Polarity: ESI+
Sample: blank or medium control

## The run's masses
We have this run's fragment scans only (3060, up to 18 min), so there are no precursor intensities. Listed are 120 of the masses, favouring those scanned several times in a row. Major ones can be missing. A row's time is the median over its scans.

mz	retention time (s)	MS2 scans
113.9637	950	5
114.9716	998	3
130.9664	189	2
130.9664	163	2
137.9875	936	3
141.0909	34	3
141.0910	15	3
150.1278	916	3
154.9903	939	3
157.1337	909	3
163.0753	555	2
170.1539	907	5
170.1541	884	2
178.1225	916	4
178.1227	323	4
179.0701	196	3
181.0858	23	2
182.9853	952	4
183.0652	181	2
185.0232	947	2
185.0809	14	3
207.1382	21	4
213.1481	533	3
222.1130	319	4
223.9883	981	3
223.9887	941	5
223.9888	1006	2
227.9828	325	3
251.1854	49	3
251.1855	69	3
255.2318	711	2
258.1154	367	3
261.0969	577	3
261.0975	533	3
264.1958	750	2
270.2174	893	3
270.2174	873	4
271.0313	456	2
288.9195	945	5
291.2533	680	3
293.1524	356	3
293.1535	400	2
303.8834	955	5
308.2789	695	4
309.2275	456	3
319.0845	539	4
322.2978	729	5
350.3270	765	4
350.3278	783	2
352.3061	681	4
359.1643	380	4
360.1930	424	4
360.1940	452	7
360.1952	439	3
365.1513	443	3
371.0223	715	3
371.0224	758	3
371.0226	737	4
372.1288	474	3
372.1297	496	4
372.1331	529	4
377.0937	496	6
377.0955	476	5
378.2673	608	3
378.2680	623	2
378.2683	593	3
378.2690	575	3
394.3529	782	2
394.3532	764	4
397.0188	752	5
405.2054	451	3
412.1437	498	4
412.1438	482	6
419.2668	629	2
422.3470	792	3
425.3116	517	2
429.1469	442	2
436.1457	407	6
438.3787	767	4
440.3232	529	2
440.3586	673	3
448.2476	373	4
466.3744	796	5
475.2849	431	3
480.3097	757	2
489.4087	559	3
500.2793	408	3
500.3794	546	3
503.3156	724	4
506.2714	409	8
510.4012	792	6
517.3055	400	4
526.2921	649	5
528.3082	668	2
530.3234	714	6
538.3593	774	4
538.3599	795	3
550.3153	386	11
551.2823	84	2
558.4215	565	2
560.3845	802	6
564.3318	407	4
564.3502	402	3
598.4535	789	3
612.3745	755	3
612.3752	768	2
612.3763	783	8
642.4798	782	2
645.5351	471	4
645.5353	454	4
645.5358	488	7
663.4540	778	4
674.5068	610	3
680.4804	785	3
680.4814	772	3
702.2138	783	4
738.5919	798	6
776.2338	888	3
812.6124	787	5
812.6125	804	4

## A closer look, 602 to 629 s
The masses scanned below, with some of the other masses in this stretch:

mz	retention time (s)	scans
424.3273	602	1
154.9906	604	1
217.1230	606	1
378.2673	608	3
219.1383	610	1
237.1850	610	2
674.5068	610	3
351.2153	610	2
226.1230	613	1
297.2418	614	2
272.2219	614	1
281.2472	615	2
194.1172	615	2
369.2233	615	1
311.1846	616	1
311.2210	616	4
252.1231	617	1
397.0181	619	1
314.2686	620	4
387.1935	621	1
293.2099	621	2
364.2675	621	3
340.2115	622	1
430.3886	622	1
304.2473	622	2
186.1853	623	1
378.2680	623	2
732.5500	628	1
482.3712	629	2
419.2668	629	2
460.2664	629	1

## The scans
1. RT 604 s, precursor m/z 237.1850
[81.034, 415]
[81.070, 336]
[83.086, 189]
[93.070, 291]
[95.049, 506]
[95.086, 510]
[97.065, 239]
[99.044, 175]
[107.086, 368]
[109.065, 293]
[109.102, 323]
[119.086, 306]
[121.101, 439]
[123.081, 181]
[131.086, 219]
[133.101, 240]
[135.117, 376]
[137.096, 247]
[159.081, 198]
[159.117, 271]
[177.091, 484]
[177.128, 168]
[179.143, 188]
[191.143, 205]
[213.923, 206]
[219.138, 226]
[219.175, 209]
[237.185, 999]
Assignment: Ion C15H25O2+, likely [M+H]+ of C15H24O2; structure open. Confidence 0.84.
Peaks: 81.034: C5H5O+ | 81.070: C6H9+ | 83.086: C6H11+ | 93.070: C7H9+ | 95.049: C6H7O+ | 95.086: C7H11+ | 97.065: C6H9O+ | 99.044: C5H7O2+ | 107.086: C8H11+ | 109.065: C7H9O+ | 109.102: C8H13+ | 119.086: C9H11+ | 121.101: C9H13+ | 123.081: C8H11O+ | 133.101: C10H13+ | 135.117: C10H15+ | 137.096: C9H13O+ | 159.117: C12H15+ | 177.128: C12H17O+ (C3H8O lost) | 179.143: C12H19O+ (C3H6O lost) | 191.143: C13H19O+ (C2H6O lost) | 219.175: C15H23O+ (H2O lost) | 237.185: C15H25O2+ precursor

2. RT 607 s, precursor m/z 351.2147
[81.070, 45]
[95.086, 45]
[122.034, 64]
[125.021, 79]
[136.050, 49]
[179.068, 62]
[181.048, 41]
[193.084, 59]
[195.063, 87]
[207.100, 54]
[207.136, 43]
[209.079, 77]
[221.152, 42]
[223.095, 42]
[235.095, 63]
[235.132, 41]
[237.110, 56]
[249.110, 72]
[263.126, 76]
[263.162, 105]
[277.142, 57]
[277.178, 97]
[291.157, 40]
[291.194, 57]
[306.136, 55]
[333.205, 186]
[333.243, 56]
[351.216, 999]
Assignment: Ion formula probably C20H31O5+. This scan alone may not settle the call. Confidence 0.75.
Peaks: 81.070: C6H9+ | 95.086: C7H11+ | 207.100: C12H15O3+ | 207.136: C13H19O2+ | 209.079: C11H13O4+ | 221.152: C14H21O2+ | 223.095: C12H15O4+ | 235.095: C13H15O4+ | 235.132: C14H19O3+ | 237.110: C13H17O4+ | 263.126: C15H19O4+ (C5H12O lost) | 277.142: C16H21O4+ (C4H10O lost) | 277.178: C17H25O3+ (C3H6O2 lost) | 291.157: C17H23O4+ (C3H8O lost) | 291.194: C18H27O3+ (C2H4O2 lost) | 333.205: C20H29O4+ (H2O lost) | 351.216: C20H31O5+ precursor

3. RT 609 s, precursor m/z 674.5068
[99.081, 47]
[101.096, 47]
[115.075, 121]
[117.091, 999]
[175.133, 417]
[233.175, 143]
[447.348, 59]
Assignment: Likely PPG (11), CC(O)COC(C)COC(C)COC(C)COC(C)COC(C)COC(C)COC(C)COC(C)COC(C)COC(C)CO (C33H68O12, [M+NH4]+). Confidence 0.71.
Structure candidates for C33H68O12 [M+NH4]+, most likely first: PPG (11), CC(O)COC(C)COC(C)COC(C)COC(C)COC(C)COC(C)COC(C)COC(C)COC(C)COC(C)CO (0.71) | something else (0.29)
Peaks: 99.081: C6H11O+ | 101.096: C6H13O+ | 115.075: C6H11O2+ | 117.091: C6H13O2+ | 175.133: C9H19O3+ | 233.175: C12H25O4+

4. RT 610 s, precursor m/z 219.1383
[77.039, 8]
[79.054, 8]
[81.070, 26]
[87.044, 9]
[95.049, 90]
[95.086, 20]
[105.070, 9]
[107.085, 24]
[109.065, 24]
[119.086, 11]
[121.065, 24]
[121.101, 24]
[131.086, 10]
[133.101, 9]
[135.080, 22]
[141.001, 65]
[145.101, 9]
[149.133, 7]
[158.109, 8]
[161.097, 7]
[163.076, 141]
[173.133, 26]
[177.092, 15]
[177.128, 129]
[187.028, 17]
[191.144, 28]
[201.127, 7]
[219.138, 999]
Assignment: Composition C14H19O2+; not identified further. Confidence 1.00.
Peaks: 77.039: C6H5+ | 79.054: C6H7+ | 81.070: C6H9+ | 87.044: C4H7O2+ | 95.049: C6H7O+ | 95.086: C7H11+ | 105.070: C8H9+ | 107.085: C8H11+ | 109.065: C7H9O+ | 119.086: C9H11+ | 121.065: C8H9O+ (C6H10O lost) | 121.101: C9H13+ (C5H6O2 lost) | 131.086: C10H11+ (C4H8O2 lost) | 133.101: C10H13+ (C4H6O2 lost) | 135.080: C9H11O+ (C5H8O lost) | 145.101: C11H13+ (C3H6O2 lost) | 149.133: C11H17+ (C3H2O2 lost) | 161.097: C11H13O+ (C3H6O lost) | 163.076: C10H11O2+ (C4H8 lost) | 173.133: C13H17+ (CH2O2 lost) | 177.092: C11H13O2+ (C3H6 lost) | 177.128: C12H17O+ (C2H2O lost) | 191.144: C13H19O+ (CO lost) | 201.127: C14H17O+ (H2O lost) | 219.138: C14H19O2+ precursor

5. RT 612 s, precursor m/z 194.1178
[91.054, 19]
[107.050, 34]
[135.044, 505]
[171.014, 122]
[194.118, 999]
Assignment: Composition C11H16NO2+; not identified further. Confidence 0.99.
Peaks: 107.050: C7H7O+ (C4H9NO lost) | 135.044: C8H7O2+ (C3H9N lost) | 194.118: C11H16NO2+ precursor

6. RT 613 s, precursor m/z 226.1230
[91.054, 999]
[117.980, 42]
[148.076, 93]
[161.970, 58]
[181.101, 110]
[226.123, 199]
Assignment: Composition C15H16NO+; not identified further. Confidence 0.93. Class: Benzene and substituted derivatives.
Peaks: 91.054: C7H7+ | 148.076: C9H10NO+ (C6H6 lost) | 181.101: C14H13+ (CH3NO lost) | 226.123: C15H16NO+ precursor

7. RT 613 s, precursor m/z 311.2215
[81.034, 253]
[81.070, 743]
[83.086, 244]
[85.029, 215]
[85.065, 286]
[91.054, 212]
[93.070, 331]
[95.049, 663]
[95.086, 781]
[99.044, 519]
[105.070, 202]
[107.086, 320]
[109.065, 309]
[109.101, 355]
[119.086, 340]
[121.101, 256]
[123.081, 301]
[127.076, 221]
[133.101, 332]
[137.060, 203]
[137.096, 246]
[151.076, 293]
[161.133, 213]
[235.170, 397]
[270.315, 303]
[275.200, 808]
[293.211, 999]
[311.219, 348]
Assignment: Composition C18H31O4+; not identified further. Confidence 0.99.
Peaks: 81.034: C5H5O+ | 81.070: C6H9+ | 83.086: C6H11+ | 85.029: C4H5O2+ | 85.065: C5H9O+ | 91.054: C7H7+ | 93.070: C7H9+ | 95.049: C6H7O+ | 95.086: C7H11+ | 99.044: C5H7O2+ | 105.070: C8H9+ | 107.086: C8H11+ | 109.065: C7H9O+ | 109.101: C8H13+ | 119.086: C9H11+ | 121.101: C9H13+ | 123.081: C8H11O+ | 127.076: C7H11O2+ | 133.101: C10H13+ | 137.060: C8H9O2+ | 137.096: C9H13O+ | 151.076: C9H11O2+ | 161.133: C12H17+ | 235.170: C15H23O2+ (C3H8O2 lost) | 275.200: C18H27O2+ (2 H2O lost) | 293.211: C18H29O3+ (H2O lost) | 311.219: C18H31O4+ precursor

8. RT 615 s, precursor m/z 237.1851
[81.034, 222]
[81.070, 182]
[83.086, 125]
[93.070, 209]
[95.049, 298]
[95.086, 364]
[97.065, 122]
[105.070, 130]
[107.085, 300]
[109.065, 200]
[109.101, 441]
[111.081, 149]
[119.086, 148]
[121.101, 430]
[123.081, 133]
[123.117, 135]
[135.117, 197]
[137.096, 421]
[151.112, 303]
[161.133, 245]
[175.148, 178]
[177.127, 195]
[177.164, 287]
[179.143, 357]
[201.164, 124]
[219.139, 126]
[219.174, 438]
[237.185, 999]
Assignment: Composition C15H25O2+; not identified further. Confidence 1.00. Class: Prenol lipids.
Peaks: 81.034: C5H5O+ | 81.070: C6H9+ | 83.086: C6H11+ | 93.070: C7H9+ | 95.049: C6H7O+ | 95.086: C7H11+ | 97.065: C6H9O+ | 105.070: C8H9+ | 107.085: C8H11+ | 109.065: C7H9O+ | 109.101: C8H13+ | 111.081: C7H11O+ | 119.086: C9H11+ | 121.101: C9H13+ | 123.081: C8H11O+ | 123.117: C9H15+ | 135.117: C10H15+ | 137.096: C9H13O+ | 151.112: C10H15O+ (C5H10O lost) | 161.133: C12H17+ (C3H8O2 lost) | 175.148: C13H19+ (C2H6O2 lost) | 177.127: C12H17O+ (C3H8O lost) | 177.164: C13H21+ (C2H4O2 lost) | 179.143: C12H19O+ (C3H6O lost) | 201.164: C15H21+ (2 H2O lost) | 219.174: C15H23O+ (H2O lost) | 237.185: C15H25O2+ precursor

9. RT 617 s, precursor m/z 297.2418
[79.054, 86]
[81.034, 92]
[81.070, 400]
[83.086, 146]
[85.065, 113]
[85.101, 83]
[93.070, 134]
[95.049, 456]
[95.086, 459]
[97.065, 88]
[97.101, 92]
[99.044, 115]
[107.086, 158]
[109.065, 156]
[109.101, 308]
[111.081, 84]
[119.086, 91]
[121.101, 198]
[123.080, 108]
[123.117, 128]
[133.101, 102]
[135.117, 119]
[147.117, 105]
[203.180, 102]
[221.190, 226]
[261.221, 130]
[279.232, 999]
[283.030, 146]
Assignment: Composition C18H33O3+; not identified further. Confidence 1.00.
Peaks: 79.054: C6H7+ | 81.034: C5H5O+ | 81.070: C6H9+ | 83.086: C6H11+ | 85.065: C5H9O+ | 85.101: C6H13+ | 93.070: C7H9+ | 95.049: C6H7O+ | 95.086: C7H11+ | 97.065: C6H9O+ | 97.101: C7H13+ | 99.044: C5H7O2+ | 107.086: C8H11+ | 109.065: C7H9O+ | 109.101: C8H13+ | 111.081: C7H11O+ | 119.086: C9H11+ | 121.101: C9H13+ | 123.080: C8H11O+ | 123.117: C9H15+ | 133.101: C10H13+ | 135.117: C10H15+ | 147.117: C11H15+ | 203.180: C15H23+ | 221.190: C15H25O+ (C3H8O2 lost) | 261.221: C18H29O+ (2 H2O lost) | 279.232: C18H31O2+ (H2O lost)

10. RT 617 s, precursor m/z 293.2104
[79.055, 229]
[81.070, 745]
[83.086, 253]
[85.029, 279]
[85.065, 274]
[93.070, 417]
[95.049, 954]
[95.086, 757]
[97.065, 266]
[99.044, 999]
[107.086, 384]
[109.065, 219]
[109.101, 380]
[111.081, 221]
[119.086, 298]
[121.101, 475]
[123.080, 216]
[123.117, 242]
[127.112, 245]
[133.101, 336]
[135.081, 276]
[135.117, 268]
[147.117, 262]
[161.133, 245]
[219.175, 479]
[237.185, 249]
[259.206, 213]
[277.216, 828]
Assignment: Ion formula probably C18H29O3+. Confidence 0.77.
Peaks: 79.055: C6H7+ | 81.070: C6H9+ | 83.086: C6H11+ | 85.029: C4H5O2+ | 85.065: C5H9O+ | 93.070: C7H9+ | 95.049: C6H7O+ | 95.086: C7H11+ | 97.065: C6H9O+ | 99.044: C5H7O2+ | 107.086: C8H11+ | 109.065: C7H9O+ | 109.101: C8H13+ | 111.081: C7H11O+ | 119.086: C9H11+ | 121.101: C9H13+ | 123.080: C8H11O+ | 123.117: C9H15+ | 127.112: C8H15O+ | 133.101: C10H13+ | 135.081: C9H11O+ | 135.117: C10H15+ | 147.117: C11H15+ | 161.133: C12H17+ | 219.175: C15H23O+ (C3H6O2 lost) | 237.185: C15H25O2+ (C3H4O lost)

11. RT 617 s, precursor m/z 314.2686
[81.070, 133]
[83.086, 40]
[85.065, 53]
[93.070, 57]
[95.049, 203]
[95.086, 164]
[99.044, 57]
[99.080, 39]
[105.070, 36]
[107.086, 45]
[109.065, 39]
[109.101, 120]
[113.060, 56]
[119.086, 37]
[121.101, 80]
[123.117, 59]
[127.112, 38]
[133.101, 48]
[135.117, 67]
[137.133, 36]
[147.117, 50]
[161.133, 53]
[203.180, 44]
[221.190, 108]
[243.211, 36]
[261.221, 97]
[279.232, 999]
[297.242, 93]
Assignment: Ion C18H36NO3+, likely [M+NH4]+ of C18H32O3; structure open. Confidence 0.98.
Structure candidates for C18H32O3 [M+NH4]+, most likely first: CCCCCCCCCCC(=O)CCC(=O)CCC(C)=O (in silico) (0.04) | octadecane-3,6,9-trione, CCCCCCCCCC(=O)CCC(=O)CCC(=O)CC (0.03) | 15,15-dimethylhexadecane-2,5,13-trione, CC(=O)CCC(=O)CCCCCCCC(=O)CC(C)(C)C (0.03) | something else (0.90)
Peaks: 81.070: C6H9+ | 83.086: C6H11+ | 85.065: C5H9O+ | 93.070: C7H9+ | 95.049: C6H7O+ | 95.086: C7H11+ | 99.044: C5H7O2+ | 107.086: C8H11+ | 109.101: C8H13+ | 113.060: C6H9O2+ | 121.101: C9H13+ | 123.117: C9H15+ | 133.101: C10H13+ | 135.117: C10H15+ | 147.117: C11H15+ | 161.133: C12H17+ | 203.180: C15H23+ | 221.190: C15H25O+ | 261.221: C18H29O+ (2 H2O + NH3 lost) | 279.232: C18H31O2+ (H2O + NH3 lost) | 297.242: C18H33O3+ (NH3 lost)

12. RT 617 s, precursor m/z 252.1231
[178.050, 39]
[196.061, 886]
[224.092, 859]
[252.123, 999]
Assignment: Likely CCOC(=O)c1cc(C(=O)OCC)c(C)nc1C (C13H17NO4, [M+H]+). Confidence 0.73. Class: Pyridines and derivatives.
Structure candidates for C13H17NO4 [M+H]+, most likely first: CCOC(=O)c1cc(C(=O)OCC)c(C)nc1C (0.73) | diethyl 2-ethylpyridine-3,5-dicarboxylate, CCOC(=O)c1cnc(CC)c(C(=O)OCC)c1 (0.08) | something else (0.19)
Peaks: 178.050: C9H8NO3+ (C4H10O lost) | 196.061: C9H10NO4+ (C4H8 lost) | 224.092: C11H14NO4+ (C2H4 lost) | 252.123: C13H18NO4+ precursor

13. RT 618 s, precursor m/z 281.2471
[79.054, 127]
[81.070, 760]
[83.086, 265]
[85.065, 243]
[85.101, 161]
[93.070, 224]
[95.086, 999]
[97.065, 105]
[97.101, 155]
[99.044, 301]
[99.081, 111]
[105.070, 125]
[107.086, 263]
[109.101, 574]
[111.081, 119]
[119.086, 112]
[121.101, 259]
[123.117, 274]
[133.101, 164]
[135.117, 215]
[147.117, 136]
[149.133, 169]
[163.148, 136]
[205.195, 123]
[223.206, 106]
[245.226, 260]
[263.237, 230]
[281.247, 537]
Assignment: Composition C18H33O2+; not identified further. Confidence 1.00. Class: Fatty Acyls.
Peaks: 79.054: C6H7+ | 81.070: C6H9+ | 83.086: C6H11+ | 85.065: C5H9O+ | 85.101: C6H13+ | 93.070: C7H9+ | 95.086: C7H11+ | 97.065: C6H9O+ | 97.101: C7H13+ | 99.044: C5H7O2+ | 99.081: C6H11O+ | 105.070: C8H9+ | 107.086: C8H11+ | 109.101: C8H13+ | 111.081: C7H11O+ | 119.086: C9H11+ | 121.101: C9H13+ | 123.117: C9H15+ | 133.101: C10H13+ | 135.117: C10H15+ | 147.117: C11H15+ | 149.133: C11H17+ | 163.148: C12H19+ | 205.195: C15H25+ (C3H8O2 lost) | 223.206: C15H27O+ (C3H6O lost) | 245.226: C18H29+ (2 H2O lost) | 263.237: C18H31O+ (H2O lost) | 281.247: C18H33O2+ precursor

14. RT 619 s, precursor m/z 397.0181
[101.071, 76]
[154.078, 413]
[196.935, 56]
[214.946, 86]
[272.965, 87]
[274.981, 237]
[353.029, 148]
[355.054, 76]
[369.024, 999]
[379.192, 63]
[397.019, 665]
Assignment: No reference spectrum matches. No confident formula. Precursor loses CO to 369.024, CO2 to 353.029. Small ions: 101.071 C4H9N2O+.

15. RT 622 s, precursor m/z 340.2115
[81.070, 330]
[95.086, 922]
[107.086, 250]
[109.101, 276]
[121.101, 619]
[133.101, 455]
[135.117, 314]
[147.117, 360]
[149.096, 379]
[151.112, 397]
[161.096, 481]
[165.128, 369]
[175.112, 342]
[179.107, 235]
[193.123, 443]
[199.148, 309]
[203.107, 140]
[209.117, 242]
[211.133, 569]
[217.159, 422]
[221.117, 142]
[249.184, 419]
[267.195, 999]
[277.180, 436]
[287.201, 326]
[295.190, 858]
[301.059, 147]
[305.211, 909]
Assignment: Composition C18H30NO5+; not identified further. Confidence 0.98.
Peaks: 81.070: C6H9+ | 95.086: C7H11+ | 107.086: C8H11+ | 109.101: C8H13+ | 121.101: C9H13+ | 133.101: C10H13+ | 135.117: C10H15+ | 147.117: C11H15+ | 149.096: C10H13O+ | 151.112: C10H15O+ | 161.096: C11H13O+ | 165.128: C11H17O+ | 175.112: C12H15O+ | 179.107: C11H15O2+ | 193.123: C12H17O2+ | 199.148: C15H19+ | 209.117: C12H17O3+ | 211.133: C12H19O3+ | 217.159: C15H21O+ | 221.117: C13H17O3+ | 249.184: C16H25O2+ (C2H5NO3 lost) | 267.195: C16H27O3+ (C2H3NO2 lost) | 277.180: C17H25O3+ (CH5NO2 lost) | 295.190: C17H27O4+ (CH3NO lost)

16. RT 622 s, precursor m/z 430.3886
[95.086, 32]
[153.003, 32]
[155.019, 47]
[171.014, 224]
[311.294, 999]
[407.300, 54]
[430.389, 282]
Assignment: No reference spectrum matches. Candidate ion formulas, none certain: C25H52NO4+, score 0.18.

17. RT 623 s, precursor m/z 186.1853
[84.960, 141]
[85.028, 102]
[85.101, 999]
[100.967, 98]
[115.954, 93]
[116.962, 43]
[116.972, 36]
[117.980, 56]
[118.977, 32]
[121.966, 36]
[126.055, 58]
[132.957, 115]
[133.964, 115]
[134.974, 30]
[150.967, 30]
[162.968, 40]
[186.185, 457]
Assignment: Ion formula probably C11H24NO+. Confidence 0.81.
Peaks: 85.101: C6H13+ | 186.185: C11H24NO+ precursor

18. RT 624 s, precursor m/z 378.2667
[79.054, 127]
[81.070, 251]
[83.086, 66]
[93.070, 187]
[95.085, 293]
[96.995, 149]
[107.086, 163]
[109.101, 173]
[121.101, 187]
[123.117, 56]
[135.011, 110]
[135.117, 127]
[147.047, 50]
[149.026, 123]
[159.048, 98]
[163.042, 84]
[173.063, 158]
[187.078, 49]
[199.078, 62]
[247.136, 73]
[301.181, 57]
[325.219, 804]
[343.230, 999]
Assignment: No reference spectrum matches. Candidate ion formulas, none certain: C19H40NO4S+, score 0.63. If right, neutral C19H39NO4S, [M+H]+. Under C19H40NO4S+: peaks explained: 343.230 C19H35O3S+, 325.219 C19H33O2S+, 301.181 C16H29O3S+, 247.136 C12H23O3S+, 199.078 C10H15O2S+, 187.078 C9H15O2S+, 173.063 C8H13O2S+, 163.042 C6H11O3S+, 159.048 C7H11O2S+, 149.026 C5H9O3S+, 147.047 C6H11O2S+, 135.117 C10H15+, 135.011 C4H7O3S+, 123.117 C9H15+, 121.101 C9H13+, 109.101 C8H13+, 107.086 C8H11+, 96.995 CH5O3S+, 95.085 C7H11+, 93.070 C7H9+, 83.086 C6H11+, 81.070 C6H9+, 79.054 C6H7+. Precursor loses H2O + NH3 to 343.230.

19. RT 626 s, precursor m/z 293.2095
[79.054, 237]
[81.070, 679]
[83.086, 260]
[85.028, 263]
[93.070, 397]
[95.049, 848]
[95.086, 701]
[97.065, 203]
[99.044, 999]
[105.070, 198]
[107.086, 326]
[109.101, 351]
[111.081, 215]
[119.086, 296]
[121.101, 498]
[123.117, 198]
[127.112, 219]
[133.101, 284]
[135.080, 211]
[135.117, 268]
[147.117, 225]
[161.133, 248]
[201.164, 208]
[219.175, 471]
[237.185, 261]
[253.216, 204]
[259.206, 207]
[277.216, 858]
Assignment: Ion C18H29O3+, likely [M+H]+ of C18H28O3; structure open. Confidence 0.72.
Peaks: 79.054: C6H7+ | 81.070: C6H9+ | 83.086: C6H11+ | 85.028: C4H5O2+ | 93.070: C7H9+ | 95.049: C6H7O+ | 95.086: C7H11+ | 97.065: C6H9O+ | 99.044: C5H7O2+ | 105.070: C8H9+ | 107.086: C8H11+ | 109.101: C8H13+ | 111.081: C7H11O+ | 119.086: C9H11+ | 121.101: C9H13+ | 123.117: C9H15+ | 127.112: C8H15O+ | 133.101: C10H13+ | 135.080: C9H11O+ | 135.117: C10H15+ | 147.117: C11H15+ | 161.133: C12H17+ | 201.164: C15H21+ (C3H8O3 lost) | 219.175: C15H23O+ (C3H6O2 lost) | 237.185: C15H25O2+ (C3H4O lost)

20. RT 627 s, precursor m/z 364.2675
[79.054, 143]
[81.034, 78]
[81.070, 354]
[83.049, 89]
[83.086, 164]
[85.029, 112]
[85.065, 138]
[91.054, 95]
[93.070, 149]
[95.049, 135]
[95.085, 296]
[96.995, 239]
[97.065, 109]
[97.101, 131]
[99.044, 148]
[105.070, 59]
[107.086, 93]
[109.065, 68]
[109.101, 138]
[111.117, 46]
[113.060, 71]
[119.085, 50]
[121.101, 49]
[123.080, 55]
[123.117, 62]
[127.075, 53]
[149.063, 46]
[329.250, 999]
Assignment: Ion formula probably C18H38NO6+. Another ion of the same compound would help confirm this. Confidence 0.53.
Peaks: 79.054: C6H7+ | 81.034: C5H5O+ | 81.070: C6H9+ | 83.049: C5H7O+ | 83.086: C6H11+ | 85.029: C4H5O2+ | 85.065: C5H9O+ | 91.054: C7H7+ | 93.070: C7H9+ | 95.049: C6H7O+ | 95.085: C7H11+ | 97.065: C6H9O+ | 97.101: C7H13+ | 99.044: C5H7O2+ | 105.070: C8H9+ | 107.086: C8H11+ | 109.065: C7H9O+ | 109.101: C8H13+ | 111.117: C8H15+ | 113.060: C6H9O2+ | 119.085: C9H11+ | 121.101: C9H13+ | 123.080: C8H11O+ | 123.117: C9H15+ | 127.075: C7H11O2+

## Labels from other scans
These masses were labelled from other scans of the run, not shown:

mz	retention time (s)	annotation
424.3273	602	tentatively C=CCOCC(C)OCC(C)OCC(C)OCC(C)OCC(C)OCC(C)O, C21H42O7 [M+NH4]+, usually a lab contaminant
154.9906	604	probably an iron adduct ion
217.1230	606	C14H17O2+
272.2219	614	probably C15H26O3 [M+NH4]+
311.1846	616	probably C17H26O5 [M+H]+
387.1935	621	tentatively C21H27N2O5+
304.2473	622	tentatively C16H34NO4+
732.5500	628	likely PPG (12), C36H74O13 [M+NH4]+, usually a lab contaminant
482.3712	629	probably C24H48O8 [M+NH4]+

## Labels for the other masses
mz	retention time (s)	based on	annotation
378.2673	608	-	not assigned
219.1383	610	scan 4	C14H19O2+
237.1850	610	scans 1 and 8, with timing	probably [M+H-H2O]+ of the molecule that gives 272.2219 (C15H26O3)
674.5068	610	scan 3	likely PPG (11), C33H68O12 [M+NH4]+, usually a lab contaminant
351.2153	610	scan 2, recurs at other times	tentatively C20H31O5+ (perhaps background, or a peak's tail)
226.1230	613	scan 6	C15H16NO+
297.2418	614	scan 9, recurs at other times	C18H33O3+ (perhaps background, or a peak's tail)
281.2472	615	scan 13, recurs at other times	C18H33O2+ (perhaps background, or a peak's tail)
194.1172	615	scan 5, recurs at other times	C11H16NO2+ (perhaps background, or a peak's tail)
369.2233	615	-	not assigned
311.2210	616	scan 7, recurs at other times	C18H31O4+ (perhaps background, or a peak's tail)
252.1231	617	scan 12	likely CCOC(=O)c1cc(C(=O)OCC)c(C)nc1C, C13H17NO4 [M+H]+
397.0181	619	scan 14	not assigned
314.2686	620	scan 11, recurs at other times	probably C18H32O3 [M+NH4]+ (perhaps background, or a peak's tail)
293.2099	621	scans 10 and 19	probably C18H28O3 [M+H]+
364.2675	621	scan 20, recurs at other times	tentatively C18H38NO6+ (perhaps background, or a peak's tail)
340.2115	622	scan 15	C18H30NO5+
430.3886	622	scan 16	not assigned
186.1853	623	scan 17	tentatively C11H24NO+
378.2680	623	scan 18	not assigned
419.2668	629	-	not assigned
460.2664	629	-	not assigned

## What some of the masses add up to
- At 614 s, 2 masses probably come from one molecule, C15H26O3: 272.2219 [M+NH4]+ and 237.1850 [M+H-H2O]+.